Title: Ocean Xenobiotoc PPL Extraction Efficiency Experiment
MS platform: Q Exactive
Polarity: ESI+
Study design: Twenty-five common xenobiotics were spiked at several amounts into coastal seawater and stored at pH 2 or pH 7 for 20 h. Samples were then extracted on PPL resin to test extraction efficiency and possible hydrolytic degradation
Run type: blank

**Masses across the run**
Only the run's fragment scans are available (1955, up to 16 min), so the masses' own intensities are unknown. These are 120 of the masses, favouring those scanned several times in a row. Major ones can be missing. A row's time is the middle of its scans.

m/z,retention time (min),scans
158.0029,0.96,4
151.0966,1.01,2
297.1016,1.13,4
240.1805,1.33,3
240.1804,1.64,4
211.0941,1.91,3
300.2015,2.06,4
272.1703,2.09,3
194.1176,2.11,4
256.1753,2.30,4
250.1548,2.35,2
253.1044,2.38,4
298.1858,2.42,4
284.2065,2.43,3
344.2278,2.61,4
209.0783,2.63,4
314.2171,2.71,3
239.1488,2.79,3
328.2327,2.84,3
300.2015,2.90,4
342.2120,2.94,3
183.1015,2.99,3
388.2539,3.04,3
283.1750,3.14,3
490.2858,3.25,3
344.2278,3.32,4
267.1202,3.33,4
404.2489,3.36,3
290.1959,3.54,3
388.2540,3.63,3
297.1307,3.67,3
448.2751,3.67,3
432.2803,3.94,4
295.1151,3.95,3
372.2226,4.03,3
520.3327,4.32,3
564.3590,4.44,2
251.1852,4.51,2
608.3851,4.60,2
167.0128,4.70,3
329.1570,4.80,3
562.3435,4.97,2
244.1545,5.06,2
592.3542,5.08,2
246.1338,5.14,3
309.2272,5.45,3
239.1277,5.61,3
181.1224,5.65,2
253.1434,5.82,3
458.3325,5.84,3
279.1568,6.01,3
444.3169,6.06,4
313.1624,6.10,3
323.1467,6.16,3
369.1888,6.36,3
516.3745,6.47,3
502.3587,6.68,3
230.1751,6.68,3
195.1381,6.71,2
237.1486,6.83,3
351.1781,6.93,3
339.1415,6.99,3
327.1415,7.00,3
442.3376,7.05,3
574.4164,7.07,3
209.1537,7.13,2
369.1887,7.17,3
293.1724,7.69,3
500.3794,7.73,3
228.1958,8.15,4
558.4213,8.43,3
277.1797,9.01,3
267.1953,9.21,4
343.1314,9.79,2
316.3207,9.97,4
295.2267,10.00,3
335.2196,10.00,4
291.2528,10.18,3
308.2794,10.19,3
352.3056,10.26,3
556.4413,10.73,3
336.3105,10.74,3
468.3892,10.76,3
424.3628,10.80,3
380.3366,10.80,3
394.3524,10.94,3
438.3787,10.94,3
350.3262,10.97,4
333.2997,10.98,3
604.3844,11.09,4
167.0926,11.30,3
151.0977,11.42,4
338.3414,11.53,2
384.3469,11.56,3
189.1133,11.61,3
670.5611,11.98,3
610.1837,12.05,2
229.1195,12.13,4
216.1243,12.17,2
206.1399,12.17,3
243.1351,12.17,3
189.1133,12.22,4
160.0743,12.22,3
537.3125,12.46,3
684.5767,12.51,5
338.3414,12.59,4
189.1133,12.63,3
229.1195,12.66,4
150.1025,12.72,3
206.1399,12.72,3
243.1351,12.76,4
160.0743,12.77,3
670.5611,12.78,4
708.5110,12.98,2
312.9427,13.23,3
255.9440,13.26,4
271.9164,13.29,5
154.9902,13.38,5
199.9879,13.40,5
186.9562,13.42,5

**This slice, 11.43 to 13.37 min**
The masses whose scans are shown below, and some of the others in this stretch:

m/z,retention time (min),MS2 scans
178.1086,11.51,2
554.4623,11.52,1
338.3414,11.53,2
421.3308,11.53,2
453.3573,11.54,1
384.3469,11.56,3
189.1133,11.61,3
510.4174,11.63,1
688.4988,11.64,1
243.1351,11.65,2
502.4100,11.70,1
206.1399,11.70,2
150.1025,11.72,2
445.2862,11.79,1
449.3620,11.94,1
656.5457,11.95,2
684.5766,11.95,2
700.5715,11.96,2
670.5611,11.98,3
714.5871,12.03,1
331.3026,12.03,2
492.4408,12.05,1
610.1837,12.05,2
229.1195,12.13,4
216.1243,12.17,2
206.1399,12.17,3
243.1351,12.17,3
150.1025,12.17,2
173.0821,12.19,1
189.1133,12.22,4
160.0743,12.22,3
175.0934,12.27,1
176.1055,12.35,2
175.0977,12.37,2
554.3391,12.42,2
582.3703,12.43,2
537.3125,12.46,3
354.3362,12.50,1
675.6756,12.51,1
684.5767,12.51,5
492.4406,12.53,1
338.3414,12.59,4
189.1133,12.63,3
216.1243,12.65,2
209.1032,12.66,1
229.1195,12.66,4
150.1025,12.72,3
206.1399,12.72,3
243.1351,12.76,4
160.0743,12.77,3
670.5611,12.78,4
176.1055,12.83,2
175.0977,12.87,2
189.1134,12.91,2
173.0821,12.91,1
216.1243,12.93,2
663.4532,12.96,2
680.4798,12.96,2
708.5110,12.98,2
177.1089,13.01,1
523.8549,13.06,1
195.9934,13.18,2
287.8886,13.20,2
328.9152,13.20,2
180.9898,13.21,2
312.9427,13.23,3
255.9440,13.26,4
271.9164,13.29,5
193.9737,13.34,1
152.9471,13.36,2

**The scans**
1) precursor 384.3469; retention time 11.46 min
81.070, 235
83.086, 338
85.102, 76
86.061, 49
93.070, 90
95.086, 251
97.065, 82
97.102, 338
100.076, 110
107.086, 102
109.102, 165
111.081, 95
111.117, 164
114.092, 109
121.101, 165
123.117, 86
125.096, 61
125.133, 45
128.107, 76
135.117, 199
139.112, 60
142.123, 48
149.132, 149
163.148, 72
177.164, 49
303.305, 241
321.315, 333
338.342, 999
Ion C23H46NO3+, likely [M+H]+ of C23H45NO3; structure open. Confidence 0.98.
Assigned peaks: 81.070 C6H9+; 83.086 C6H11+; 85.102 C6H13+; 86.061 C4H8NO+; 93.070 C7H9+; 95.086 C7H11+; 97.065 C6H9O+; 97.102 C7H13+; 100.076 C5H10NO+; 107.086 C8H11+; 109.102 C8H13+; 111.081 C7H11O+; 111.117 C8H15+; 114.092 C6H12NO+; 121.101 C9H13+; 123.117 C9H15+; 125.096 C8H13O+; 125.133 C9H17+; 128.107 C7H14NO+; 135.117 C10H15+; 139.112 C9H15O+; 142.123 C8H16NO+; 149.132 C11H17+; 163.148 C12H19+; 177.164 C13H21+; 303.305 C22H39+; 321.315 C22H41O+ (loss of CH5NO2); 338.342 C22H44NO+ (loss of CH2O2)
Candidates for C23H45NO3 [M+H]+, with the chance of each: 23-amino-23-oxotricosanoic acid, NC(=O)CCCCCCCCCCCCCCCCCCCCCC(=O)O: 0.14; none of these: 0.86

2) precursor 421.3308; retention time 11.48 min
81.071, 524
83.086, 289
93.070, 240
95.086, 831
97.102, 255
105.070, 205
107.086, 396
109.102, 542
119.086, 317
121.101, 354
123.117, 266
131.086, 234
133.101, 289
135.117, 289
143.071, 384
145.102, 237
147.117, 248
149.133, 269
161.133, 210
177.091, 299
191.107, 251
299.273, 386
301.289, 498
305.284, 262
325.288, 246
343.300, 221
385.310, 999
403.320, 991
The ion is C26H45O4+. Confidence 1.00.
Assigned peaks: 81.071 C6H9+; 83.086 C6H11+; 93.070 C7H9+; 95.086 C7H11+; 97.102 C7H13+; 105.070 C8H9+; 107.086 C8H11+; 109.102 C8H13+; 119.086 C9H11+; 121.101 C9H13+; 123.117 C9H15+; 131.086 C10H11+; 133.101 C10H13+; 135.117 C10H15+; 143.071 C7H11O3+; 145.102 C11H13+; 147.117 C11H15+; 149.133 C11H17+; 161.133 C12H17+; 177.091 C11H13O2+; 191.107 C12H15O2+; 299.273 C22H35+; 301.289 C22H37+; 305.284 C21H37O+; 343.300 C24H39O+ (loss of C2H6O3); 385.310 C26H41O2+ (loss of 2 H2O); 403.320 C26H43O3+ (loss of H2O)

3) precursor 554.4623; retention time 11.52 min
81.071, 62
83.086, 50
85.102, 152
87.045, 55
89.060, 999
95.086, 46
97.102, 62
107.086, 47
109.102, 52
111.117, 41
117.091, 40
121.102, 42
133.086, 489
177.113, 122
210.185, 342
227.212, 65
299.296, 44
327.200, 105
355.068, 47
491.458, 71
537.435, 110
The ion is C29H64NO8+. Confidence 1.00.
Assigned peaks: 81.071 C6H9+; 83.086 C6H11+; 85.102 C6H13+; 87.045 C4H7O2+; 95.086 C7H11+; 97.102 C7H13+; 107.086 C8H11+; 109.102 C8H13+; 111.117 C8H15+; 117.091 C6H13O2+; 121.102 C9H13+; 210.185 C13H24NO+; 299.296 C19H39O2+

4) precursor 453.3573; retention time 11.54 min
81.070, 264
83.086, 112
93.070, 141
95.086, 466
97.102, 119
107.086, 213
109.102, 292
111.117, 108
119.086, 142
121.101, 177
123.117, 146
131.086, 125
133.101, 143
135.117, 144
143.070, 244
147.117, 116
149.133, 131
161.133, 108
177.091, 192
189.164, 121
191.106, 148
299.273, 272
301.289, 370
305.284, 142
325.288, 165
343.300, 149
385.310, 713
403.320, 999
Ion formula probably C27H49O5+. Confidence 0.82.
Assigned peaks: 81.070 C6H9+; 83.086 C6H11+; 93.070 C7H9+; 95.086 C7H11+; 97.102 C7H13+; 107.086 C8H11+; 109.102 C8H13+; 111.117 C8H15+; 119.086 C9H11+; 121.101 C9H13+; 123.117 C9H15+; 131.086 C10H11+; 133.101 C10H13+; 135.117 C10H15+; 143.070 C7H11O3+; 147.117 C11H15+; 149.133 C11H17+; 161.133 C12H17+; 177.091 C11H13O2+; 189.164 C14H21+; 191.106 C12H15O2+; 301.289 C22H37+; 305.284 C21H37O+; 343.300 C24H39O+; 385.310 C26H41O2+; 403.320 C26H43O3+

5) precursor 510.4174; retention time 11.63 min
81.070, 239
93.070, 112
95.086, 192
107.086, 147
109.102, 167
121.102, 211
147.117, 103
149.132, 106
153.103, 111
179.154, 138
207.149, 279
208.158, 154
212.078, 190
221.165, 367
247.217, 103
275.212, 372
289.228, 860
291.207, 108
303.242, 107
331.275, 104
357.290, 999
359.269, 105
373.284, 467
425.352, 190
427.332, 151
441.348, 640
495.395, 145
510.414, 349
Fragments with one fitting formula: 153.103 C8H13N2O+, 149.132 C11H17+, 147.117 C11H15+, 121.102 C9H13+, 109.102 C8H13+, 107.086 C8H11+, 95.086 C7H11+, 93.070 C7H9+, 81.070 C6H9+. Formula: undetermined. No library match.

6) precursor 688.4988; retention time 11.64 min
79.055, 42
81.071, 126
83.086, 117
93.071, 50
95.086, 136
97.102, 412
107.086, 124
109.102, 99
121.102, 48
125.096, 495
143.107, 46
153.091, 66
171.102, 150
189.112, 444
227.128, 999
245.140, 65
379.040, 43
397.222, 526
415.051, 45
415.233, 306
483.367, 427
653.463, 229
Ion formula probably C37H70NO10+.
Assigned peaks: 79.055 C6H7+; 81.071 C6H9+; 83.086 C6H11+; 93.071 C7H9+; 95.086 C7H11+; 97.102 C7H13+; 107.086 C8H11+; 109.102 C8H13+; 121.102 C9H13+; 125.096 C8H13O+; 143.107 C8H15O2+; 153.091 C9H13O2+; 171.102 C9H15O3+; 189.112 C9H17O4+; 227.128 C12H19O4+; 245.140 C12H21O5+; 415.233 C21H35O8+; 653.463 C37H65O9+ (loss of H2O + NH3)

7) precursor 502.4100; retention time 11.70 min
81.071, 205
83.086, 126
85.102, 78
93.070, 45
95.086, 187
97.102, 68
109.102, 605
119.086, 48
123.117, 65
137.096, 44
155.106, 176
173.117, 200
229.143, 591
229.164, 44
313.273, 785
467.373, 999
Ion formula probably C28H56NO6+.
Assigned peaks: 81.071 C6H9+; 83.086 C6H11+; 85.102 C6H13+; 93.070 C7H9+; 95.086 C7H11+; 97.102 C7H13+; 109.102 C8H13+; 119.086 C9H11+; 123.117 C9H15+; 137.096 C9H13O+; 155.106 C9H15O2+; 173.117 C9H17O3+; 229.143 C12H21O4+; 467.373 C28H51O5+ (loss of H2O + NH3)

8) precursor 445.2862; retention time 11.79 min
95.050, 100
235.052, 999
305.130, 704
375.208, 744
Ion C27H42O3P+, likely [M+H]+ of C27H41O3P; structure open. Confidence 0.91.
Assigned peaks: 235.052 C12H12O3P+; 305.130 C17H22O3P+; 375.208 C22H32O3P+ (loss of C5H10)

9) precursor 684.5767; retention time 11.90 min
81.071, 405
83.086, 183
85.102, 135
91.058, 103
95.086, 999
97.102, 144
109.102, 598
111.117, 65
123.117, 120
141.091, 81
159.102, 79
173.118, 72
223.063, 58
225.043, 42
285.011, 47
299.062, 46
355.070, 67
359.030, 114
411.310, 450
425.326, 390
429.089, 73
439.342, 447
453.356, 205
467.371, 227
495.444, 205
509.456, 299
Ion C40H78NO7+, likely [M+NH4]+ of C40H74O7; structure open. Confidence 0.78.
Assigned peaks: 81.071 C6H9+; 83.086 C6H11+; 85.102 C6H13+; 95.086 C7H11+; 97.102 C7H13+; 109.102 C8H13+; 111.117 C8H15+; 123.117 C9H15+; 141.091 C8H13O2+; 159.102 C8H15O3+; 173.118 C9H17O3+; 425.326 C25H45O5+; 439.342 C26H47O5+; 495.444 C31H59O4+

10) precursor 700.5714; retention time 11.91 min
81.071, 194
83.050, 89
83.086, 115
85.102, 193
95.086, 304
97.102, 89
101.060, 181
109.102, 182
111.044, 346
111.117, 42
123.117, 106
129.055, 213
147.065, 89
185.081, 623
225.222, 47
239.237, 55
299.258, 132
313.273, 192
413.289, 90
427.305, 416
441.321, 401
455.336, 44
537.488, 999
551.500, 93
Ion formula probably C40H78NO8+.
Assigned peaks: 81.071 C6H9+; 83.050 C5H7O+; 83.086 C6H11+; 85.102 C6H13+; 95.086 C7H11+; 97.102 C7H13+; 101.060 C5H9O2+; 109.102 C8H13+; 111.044 C6H7O2+; 111.117 C8H15+; 123.117 C9H15+; 129.055 C6H9O3+; 147.065 C6H11O4+; 185.081 C9H13O4+; 225.222 C15H29O+; 239.237 C16H31O+; 427.305 C24H43O6+; 441.321 C25H45O6+; 537.488 C34H65O4+

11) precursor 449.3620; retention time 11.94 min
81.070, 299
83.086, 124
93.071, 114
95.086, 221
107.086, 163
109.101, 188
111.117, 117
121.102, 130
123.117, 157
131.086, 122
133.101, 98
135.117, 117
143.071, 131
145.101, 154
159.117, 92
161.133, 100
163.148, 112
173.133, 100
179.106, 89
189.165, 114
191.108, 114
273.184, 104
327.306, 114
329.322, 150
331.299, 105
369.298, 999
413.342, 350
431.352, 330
The ion is C28H49O4+. Confidence 0.99.
Assigned peaks: 81.070 C6H9+; 83.086 C6H11+; 93.071 C7H9+; 95.086 C7H11+; 107.086 C8H11+; 109.101 C8H13+; 111.117 C8H15+; 121.102 C9H13+; 123.117 C9H15+; 131.086 C10H11+; 133.101 C10H13+; 135.117 C10H15+; 143.071 C7H11O3+; 145.101 C11H13+; 159.117 C12H15+; 161.133 C12H17+; 163.148 C12H19+; 173.133 C13H17+; 189.165 C14H21+; 191.108 C12H15O2+; 327.306 C24H39+; 329.322 C24H41+; 413.342 C28H45O2+ (loss of 2 H2O); 431.352 C28H47O3+ (loss of H2O)

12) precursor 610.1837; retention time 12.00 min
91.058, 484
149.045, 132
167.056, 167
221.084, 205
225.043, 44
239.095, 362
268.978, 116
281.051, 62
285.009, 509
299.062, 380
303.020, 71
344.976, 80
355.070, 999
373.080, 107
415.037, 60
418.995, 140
Reads as siloxane background ion. Confidence 0.95.

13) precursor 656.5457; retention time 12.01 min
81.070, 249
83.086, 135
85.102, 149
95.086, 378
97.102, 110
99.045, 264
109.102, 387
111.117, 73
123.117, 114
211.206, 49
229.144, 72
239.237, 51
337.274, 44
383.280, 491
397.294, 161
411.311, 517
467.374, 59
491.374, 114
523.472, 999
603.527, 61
Ion formula probably C38H74NO7+.
Assigned peaks: 81.070 C6H9+; 83.086 C6H11+; 85.102 C6H13+; 95.086 C7H11+; 97.102 C7H13+; 99.045 C5H7O2+; 109.102 C8H13+; 111.117 C8H15+; 123.117 C9H15+; 211.206 C14H27O+; 229.144 C12H21O4+; 239.237 C16H31O+; 337.274 C21H37O3+; 383.280 C22H39O5+; 411.311 C24H43O5+; 467.374 C28H51O5+; 523.472 C33H63O4+

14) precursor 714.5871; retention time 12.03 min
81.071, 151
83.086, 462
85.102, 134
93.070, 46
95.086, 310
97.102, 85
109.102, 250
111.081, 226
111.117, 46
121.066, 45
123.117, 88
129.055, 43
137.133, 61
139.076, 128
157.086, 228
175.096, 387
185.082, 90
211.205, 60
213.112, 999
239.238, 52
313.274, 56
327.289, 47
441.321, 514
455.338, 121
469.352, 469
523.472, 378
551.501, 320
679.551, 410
Ion formula probably C41H80NO8+.
Assigned peaks: 81.071 C6H9+; 83.086 C6H11+; 85.102 C6H13+; 93.070 C7H9+; 95.086 C7H11+; 97.102 C7H13+; 109.102 C8H13+; 111.081 C7H11O+; 111.117 C8H15+; 121.066 C8H9O+; 123.117 C9H15+; 129.055 C6H9O3+; 137.133 C10H17+; 139.076 C8H11O2+; 157.086 C8H13O3+; 175.096 C8H15O4+; 185.082 C9H13O4+; 211.205 C14H27O+; 213.112 C11H17O4+; 239.238 C16H31O+; 313.274 C19H37O3+; 327.289 C20H39O3+; 441.321 C25H45O6+; 455.338 C26H47O6+; 523.472 C33H63O4+; 679.551 C41H75O7+ (loss of H2O + NH3)

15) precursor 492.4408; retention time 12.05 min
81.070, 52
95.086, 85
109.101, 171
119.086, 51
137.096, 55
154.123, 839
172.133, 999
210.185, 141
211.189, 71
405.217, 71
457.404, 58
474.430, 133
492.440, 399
Ion formula probably C31H58NO3+. Confidence 0.87.
Assigned peaks: 81.070 C6H9+; 95.086 C7H11+; 109.101 C8H13+; 119.086 C9H11+; 137.096 C9H13O+; 154.123 C9H16NO+; 172.133 C9H18NO2+; 210.185 C13H24NO+; 457.404 C31H53O2+ (loss of H2O + NH3); 492.440 C31H58NO3+ precursor

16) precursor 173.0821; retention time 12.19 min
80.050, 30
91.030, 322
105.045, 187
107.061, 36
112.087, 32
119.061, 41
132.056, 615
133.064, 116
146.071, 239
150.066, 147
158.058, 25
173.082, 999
The ion is C9H9N4+. Confidence 0.99.
Assigned peaks: 80.050 C5H6N+ (loss of C4H3N3); 91.030 C5H3N2+ (loss of C4H6N2); 105.045 C6H5N2+ (loss of C3H4N2); 107.061 C6H7N2+ (loss of C3H2N2); 119.061 C7H7N2+ (loss of C2H2N2); 132.056 C7H6N3+ (loss of C2H3N); 133.064 C7H7N3+•; 146.071 C8H8N3+ (loss of HCN); 173.082 C9H9N4+ precursor

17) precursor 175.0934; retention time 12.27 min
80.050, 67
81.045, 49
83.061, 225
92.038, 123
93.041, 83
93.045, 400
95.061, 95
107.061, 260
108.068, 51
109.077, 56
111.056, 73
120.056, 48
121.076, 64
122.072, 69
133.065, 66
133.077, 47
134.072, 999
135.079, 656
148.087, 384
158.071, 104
Formula: undetermined. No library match.

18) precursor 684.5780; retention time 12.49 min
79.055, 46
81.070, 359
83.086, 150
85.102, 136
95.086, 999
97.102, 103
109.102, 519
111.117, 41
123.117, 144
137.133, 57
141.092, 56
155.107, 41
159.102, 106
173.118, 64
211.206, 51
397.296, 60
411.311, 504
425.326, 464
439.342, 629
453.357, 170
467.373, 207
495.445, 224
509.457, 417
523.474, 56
Ion C40H78NO7+, likely [M+NH4]+ of C40H74O7; structure open. Confidence 0.79.
Assigned peaks: 79.055 C6H7+; 81.070 C6H9+; 83.086 C6H11+; 85.102 C6H13+; 95.086 C7H11+; 97.102 C7H13+; 109.102 C8H13+; 111.117 C8H15+; 123.117 C9H15+; 137.133 C10H17+; 141.092 C8H13O2+; 155.107 C9H15O2+; 159.102 C8H15O3+; 173.118 C9H17O3+; 211.206 C14H27O+; 397.296 C23H41O5+; 411.311 C24H43O5+; 425.326 C25H45O5+; 439.342 C26H47O5+; 453.357 C27H49O5+; 467.373 C28H51O5+; 509.457 C32H61O4+; 523.474 C33H63O4+

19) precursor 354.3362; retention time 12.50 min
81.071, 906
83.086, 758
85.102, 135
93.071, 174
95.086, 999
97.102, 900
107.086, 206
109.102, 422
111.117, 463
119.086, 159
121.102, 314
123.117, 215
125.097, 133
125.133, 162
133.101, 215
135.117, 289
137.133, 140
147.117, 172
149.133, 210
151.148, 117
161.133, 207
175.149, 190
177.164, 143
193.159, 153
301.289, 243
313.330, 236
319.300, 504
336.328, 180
The ion is C22H44NO2+. Confidence 0.96.
Assigned peaks: 81.071 C6H9+; 83.086 C6H11+; 85.102 C6H13+; 93.071 C7H9+; 95.086 C7H11+; 97.102 C7H13+; 107.086 C8H11+; 109.102 C8H13+; 111.117 C8H15+; 119.086 C9H11+; 121.102 C9H13+; 123.117 C9H15+; 125.097 C8H13O+; 125.133 C9H17+; 133.101 C10H13+; 135.117 C10H15+; 137.133 C10H17+; 147.117 C11H15+; 149.133 C11H17+; 151.148 C11H19+; 161.133 C12H17+; 175.149 C13H19+; 177.164 C13H21+; 193.159 C13H21O+; 301.289 C22H37+ (loss of 2 H2O + NH3); 319.300 C22H39O+ (loss of H2O + NH3); 336.328 C22H42NO+ (loss of H2O)

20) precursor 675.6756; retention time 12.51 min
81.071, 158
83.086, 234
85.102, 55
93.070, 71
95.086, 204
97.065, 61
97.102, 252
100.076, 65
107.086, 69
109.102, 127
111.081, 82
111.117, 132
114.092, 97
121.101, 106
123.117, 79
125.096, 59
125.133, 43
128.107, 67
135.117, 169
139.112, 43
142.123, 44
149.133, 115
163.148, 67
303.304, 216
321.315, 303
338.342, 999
The ion is C44H87N2O2+. Confidence 0.99. Likely class: Fatty Acyls.
Assigned peaks: 81.071 C6H9+; 83.086 C6H11+; 85.102 C6H13+; 93.070 C7H9+; 95.086 C7H11+; 97.065 C6H9O+; 97.102 C7H13+; 100.076 C5H10NO+; 107.086 C8H11+; 109.102 C8H13+; 111.081 C7H11O+; 111.117 C8H15+; 114.092 C6H12NO+; 121.101 C9H13+; 123.117 C9H15+; 125.096 C8H13O+; 125.133 C9H17+; 128.107 C7H14NO+; 135.117 C10H15+; 139.112 C9H15O+; 142.123 C8H16NO+; 149.133 C11H17+; 163.148 C12H19+; 303.304 C22H39+; 321.315 C22H41O+; 338.342 C22H44NO+

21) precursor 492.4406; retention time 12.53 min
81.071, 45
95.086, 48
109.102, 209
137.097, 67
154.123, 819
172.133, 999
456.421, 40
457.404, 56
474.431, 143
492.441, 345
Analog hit: FA 22:1 amide of gamma-aminobutyric acid | [M+H]+ | delta +68.0626 | +C5H8. That gives C31H57NO3 ([M+H]+). The formula is firmer than the structure.
Assigned peaks: 81.071 C6H9+; 95.086 C7H11+; 109.102 C8H13+; 154.123 C9H16NO+; 172.133 C9H18NO2+; 492.441 C31H58NO3+ precursor

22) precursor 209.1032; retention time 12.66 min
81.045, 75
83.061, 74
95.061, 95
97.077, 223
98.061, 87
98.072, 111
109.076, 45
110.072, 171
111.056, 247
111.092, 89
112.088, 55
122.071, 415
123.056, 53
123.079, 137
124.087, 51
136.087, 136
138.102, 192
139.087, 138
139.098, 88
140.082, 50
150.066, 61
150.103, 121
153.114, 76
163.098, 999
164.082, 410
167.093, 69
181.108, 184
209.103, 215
Ion C9H13N4O2+, likely [M+H]+ of C9H12N4O2; structure open. Confidence 0.77.
Assigned peaks: 81.045 C4H5N2+; 83.061 C4H7N2+; 95.061 C5H7N2+; 97.077 C5H9N2+; 98.061 C5H8NO+; 98.072 C4H8N3+; 109.076 C6H9N2+; 110.072 C5H8N3+ (loss of C4H5NO2); 111.056 C5H7N2O+ (loss of C4H6N2O); 111.092 C6H11N2+ (loss of C3H2N2O2); 112.088 C5H10N3+ (loss of C4H3NO2); 122.071 C6H8N3+ (loss of C3H5NO2); 123.056 C6H7N2O+ (loss of C3H6N2O); 124.087 C6H10N3+ (loss of C3H3NO2); 136.087 C7H10N3+ (loss of C2H3NO2); 138.102 C7H12N3+ (loss of C2HNO2); 139.087 C7H11N2O+ (loss of C2H2N2O); 139.098 C6H11N4+ (loss of C3H2O2); 140.082 C6H10N3O+ (loss of C3H3NO); 150.066 C7H8N3O+ (loss of C2H5NO); 150.103 C8H12N3+ (loss of CHNO2); 153.114 C7H13N4+ (loss of C2O2); 163.098 C8H11N4+ (loss of CH2O2); 164.082 C8H10N3O+ (loss of CH3NO); 167.093 C7H11N4O+ (loss of C2H2O); 181.108 C8H13N4O+ (loss of CO); 209.103 C9H13N4O2+ precursor

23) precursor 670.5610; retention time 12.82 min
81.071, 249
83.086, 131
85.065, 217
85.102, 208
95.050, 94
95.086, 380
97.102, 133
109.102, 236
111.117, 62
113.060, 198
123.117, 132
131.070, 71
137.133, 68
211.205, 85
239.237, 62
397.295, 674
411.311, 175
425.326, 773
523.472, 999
Ion formula probably C39H76NO7+.
Assigned peaks: 81.071 C6H9+; 83.086 C6H11+; 85.065 C5H9O+; 85.102 C6H13+; 95.050 C6H7O+; 95.086 C7H11+; 97.102 C7H13+; 109.102 C8H13+; 111.117 C8H15+; 113.060 C6H9O2+; 123.117 C9H15+; 131.070 C6H11O3+; 137.133 C10H17+; 211.205 C14H27O+; 239.237 C16H31O+; 397.295 C23H41O5+; 411.311 C24H43O5+; 425.326 C25H45O5+; 523.472 C33H63O4+

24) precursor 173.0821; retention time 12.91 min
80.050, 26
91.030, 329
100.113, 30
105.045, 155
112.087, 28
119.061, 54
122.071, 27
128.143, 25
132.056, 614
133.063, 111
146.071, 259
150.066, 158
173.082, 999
The ion is C9H9N4+. Confidence 0.93.
Assigned peaks: 80.050 C5H6N+ (loss of C4H3N3); 91.030 C5H3N2+ (loss of C4H6N2); 105.045 C6H5N2+ (loss of C3H4N2); 119.061 C7H7N2+ (loss of C2H2N2); 132.056 C7H6N3+ (loss of C2H3N); 133.063 C7H7N3+•; 146.071 C8H8N3+ (loss of HCN); 173.082 C9H9N4+ precursor

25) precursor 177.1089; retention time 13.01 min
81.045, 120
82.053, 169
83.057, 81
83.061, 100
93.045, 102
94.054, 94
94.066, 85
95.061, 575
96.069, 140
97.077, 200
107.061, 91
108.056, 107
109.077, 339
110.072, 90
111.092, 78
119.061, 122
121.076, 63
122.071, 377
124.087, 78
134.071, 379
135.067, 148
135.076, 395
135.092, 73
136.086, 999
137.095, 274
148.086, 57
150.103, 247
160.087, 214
Formula: undetermined. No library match.

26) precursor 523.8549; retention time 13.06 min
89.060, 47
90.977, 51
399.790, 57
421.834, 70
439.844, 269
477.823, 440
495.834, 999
Reads as inorganic or metal-containing ion. Confidence 0.80.

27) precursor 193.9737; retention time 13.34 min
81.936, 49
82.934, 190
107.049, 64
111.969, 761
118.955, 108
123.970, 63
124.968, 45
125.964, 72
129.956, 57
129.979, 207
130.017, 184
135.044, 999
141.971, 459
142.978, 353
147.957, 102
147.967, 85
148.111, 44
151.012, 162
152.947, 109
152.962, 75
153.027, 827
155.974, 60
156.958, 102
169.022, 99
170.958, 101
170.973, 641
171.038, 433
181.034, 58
Reads as inorganic or metal-containing ion. Confidence 0.80.

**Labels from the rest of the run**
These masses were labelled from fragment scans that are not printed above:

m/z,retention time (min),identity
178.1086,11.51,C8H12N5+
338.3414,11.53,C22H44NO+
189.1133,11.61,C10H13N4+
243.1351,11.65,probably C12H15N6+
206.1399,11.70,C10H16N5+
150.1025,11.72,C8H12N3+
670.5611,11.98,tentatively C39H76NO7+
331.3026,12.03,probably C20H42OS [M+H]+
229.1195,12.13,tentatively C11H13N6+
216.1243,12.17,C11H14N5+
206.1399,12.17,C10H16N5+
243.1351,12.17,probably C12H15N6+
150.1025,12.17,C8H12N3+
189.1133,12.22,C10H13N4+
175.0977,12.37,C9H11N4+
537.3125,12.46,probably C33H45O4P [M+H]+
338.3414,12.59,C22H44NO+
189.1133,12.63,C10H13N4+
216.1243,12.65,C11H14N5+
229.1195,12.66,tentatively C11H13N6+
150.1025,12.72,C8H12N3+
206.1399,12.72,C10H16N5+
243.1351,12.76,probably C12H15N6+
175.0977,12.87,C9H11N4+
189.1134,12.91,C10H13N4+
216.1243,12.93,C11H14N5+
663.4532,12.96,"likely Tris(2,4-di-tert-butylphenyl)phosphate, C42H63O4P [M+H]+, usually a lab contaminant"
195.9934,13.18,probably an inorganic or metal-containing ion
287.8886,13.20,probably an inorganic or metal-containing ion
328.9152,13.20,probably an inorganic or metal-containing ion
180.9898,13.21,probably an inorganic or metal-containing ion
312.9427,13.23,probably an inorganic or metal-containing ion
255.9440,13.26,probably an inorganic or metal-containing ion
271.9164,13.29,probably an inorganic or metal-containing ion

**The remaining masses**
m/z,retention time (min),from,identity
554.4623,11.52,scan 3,"C29H64NO8+, in a PEG-type series, so probably a contaminant"
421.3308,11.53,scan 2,C26H45O4+
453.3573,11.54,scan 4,tentatively C27H49O5+
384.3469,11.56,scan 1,probably C23H45NO3 [M+H]+
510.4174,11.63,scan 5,unlabelled
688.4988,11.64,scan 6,tentatively C37H70NO10+
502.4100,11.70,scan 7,tentatively C28H56NO6+
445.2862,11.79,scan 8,probably C27H41O3P [M+H]+
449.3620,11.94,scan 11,C28H49O4+
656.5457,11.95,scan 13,tentatively C38H74NO7+
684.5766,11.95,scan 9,probably C40H74O7 [M+NH4]+
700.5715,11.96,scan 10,tentatively C40H78NO8+
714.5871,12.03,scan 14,tentatively C41H80NO8+
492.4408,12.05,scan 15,tentatively C31H58NO3+
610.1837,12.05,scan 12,probably a siloxane background ion
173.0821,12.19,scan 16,C9H9N4+
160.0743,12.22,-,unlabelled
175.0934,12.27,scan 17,unlabelled
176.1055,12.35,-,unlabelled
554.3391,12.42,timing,probably [M+NH4]+ of the molecule that gives 537.3125 (C33H45O4P)
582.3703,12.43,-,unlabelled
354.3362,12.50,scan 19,C22H44NO2+
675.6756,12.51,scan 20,C44H87N2O2+
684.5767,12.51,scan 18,probably C40H74O7 [M+NH4]+
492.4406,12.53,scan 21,probably C31H57NO3 [M+H]+
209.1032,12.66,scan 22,probably C9H12N4O2 [M+H]+
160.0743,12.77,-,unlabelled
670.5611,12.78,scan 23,tentatively C39H76NO7+
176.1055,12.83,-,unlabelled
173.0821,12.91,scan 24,C9H9N4+
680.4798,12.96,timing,"probably [M+NH4]+ of the molecule that gives 663.4532 (likely Tris(2,4-di-tert-butylphenyl)phosphate), usually a lab contaminant"
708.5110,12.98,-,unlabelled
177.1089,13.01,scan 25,unlabelled
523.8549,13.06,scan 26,probably an inorganic or metal-containing ion
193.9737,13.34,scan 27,probably an inorganic or metal-containing ion
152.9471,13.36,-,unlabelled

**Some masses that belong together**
- At 12.46 min, 2 masses probably come from one molecule, C33H45O4P: 537.3125 [M+H]+ and 554.3391 [M+NH4]+.
- At 12.96 min, 2 masses probably come from one molecule, likely Tris(2,4-di-tert-butylphenyl)phosphate (C42H63O4P), usually a lab contaminant: 663.4532 [M+H]+ and 680.4798 [M+NH4]+.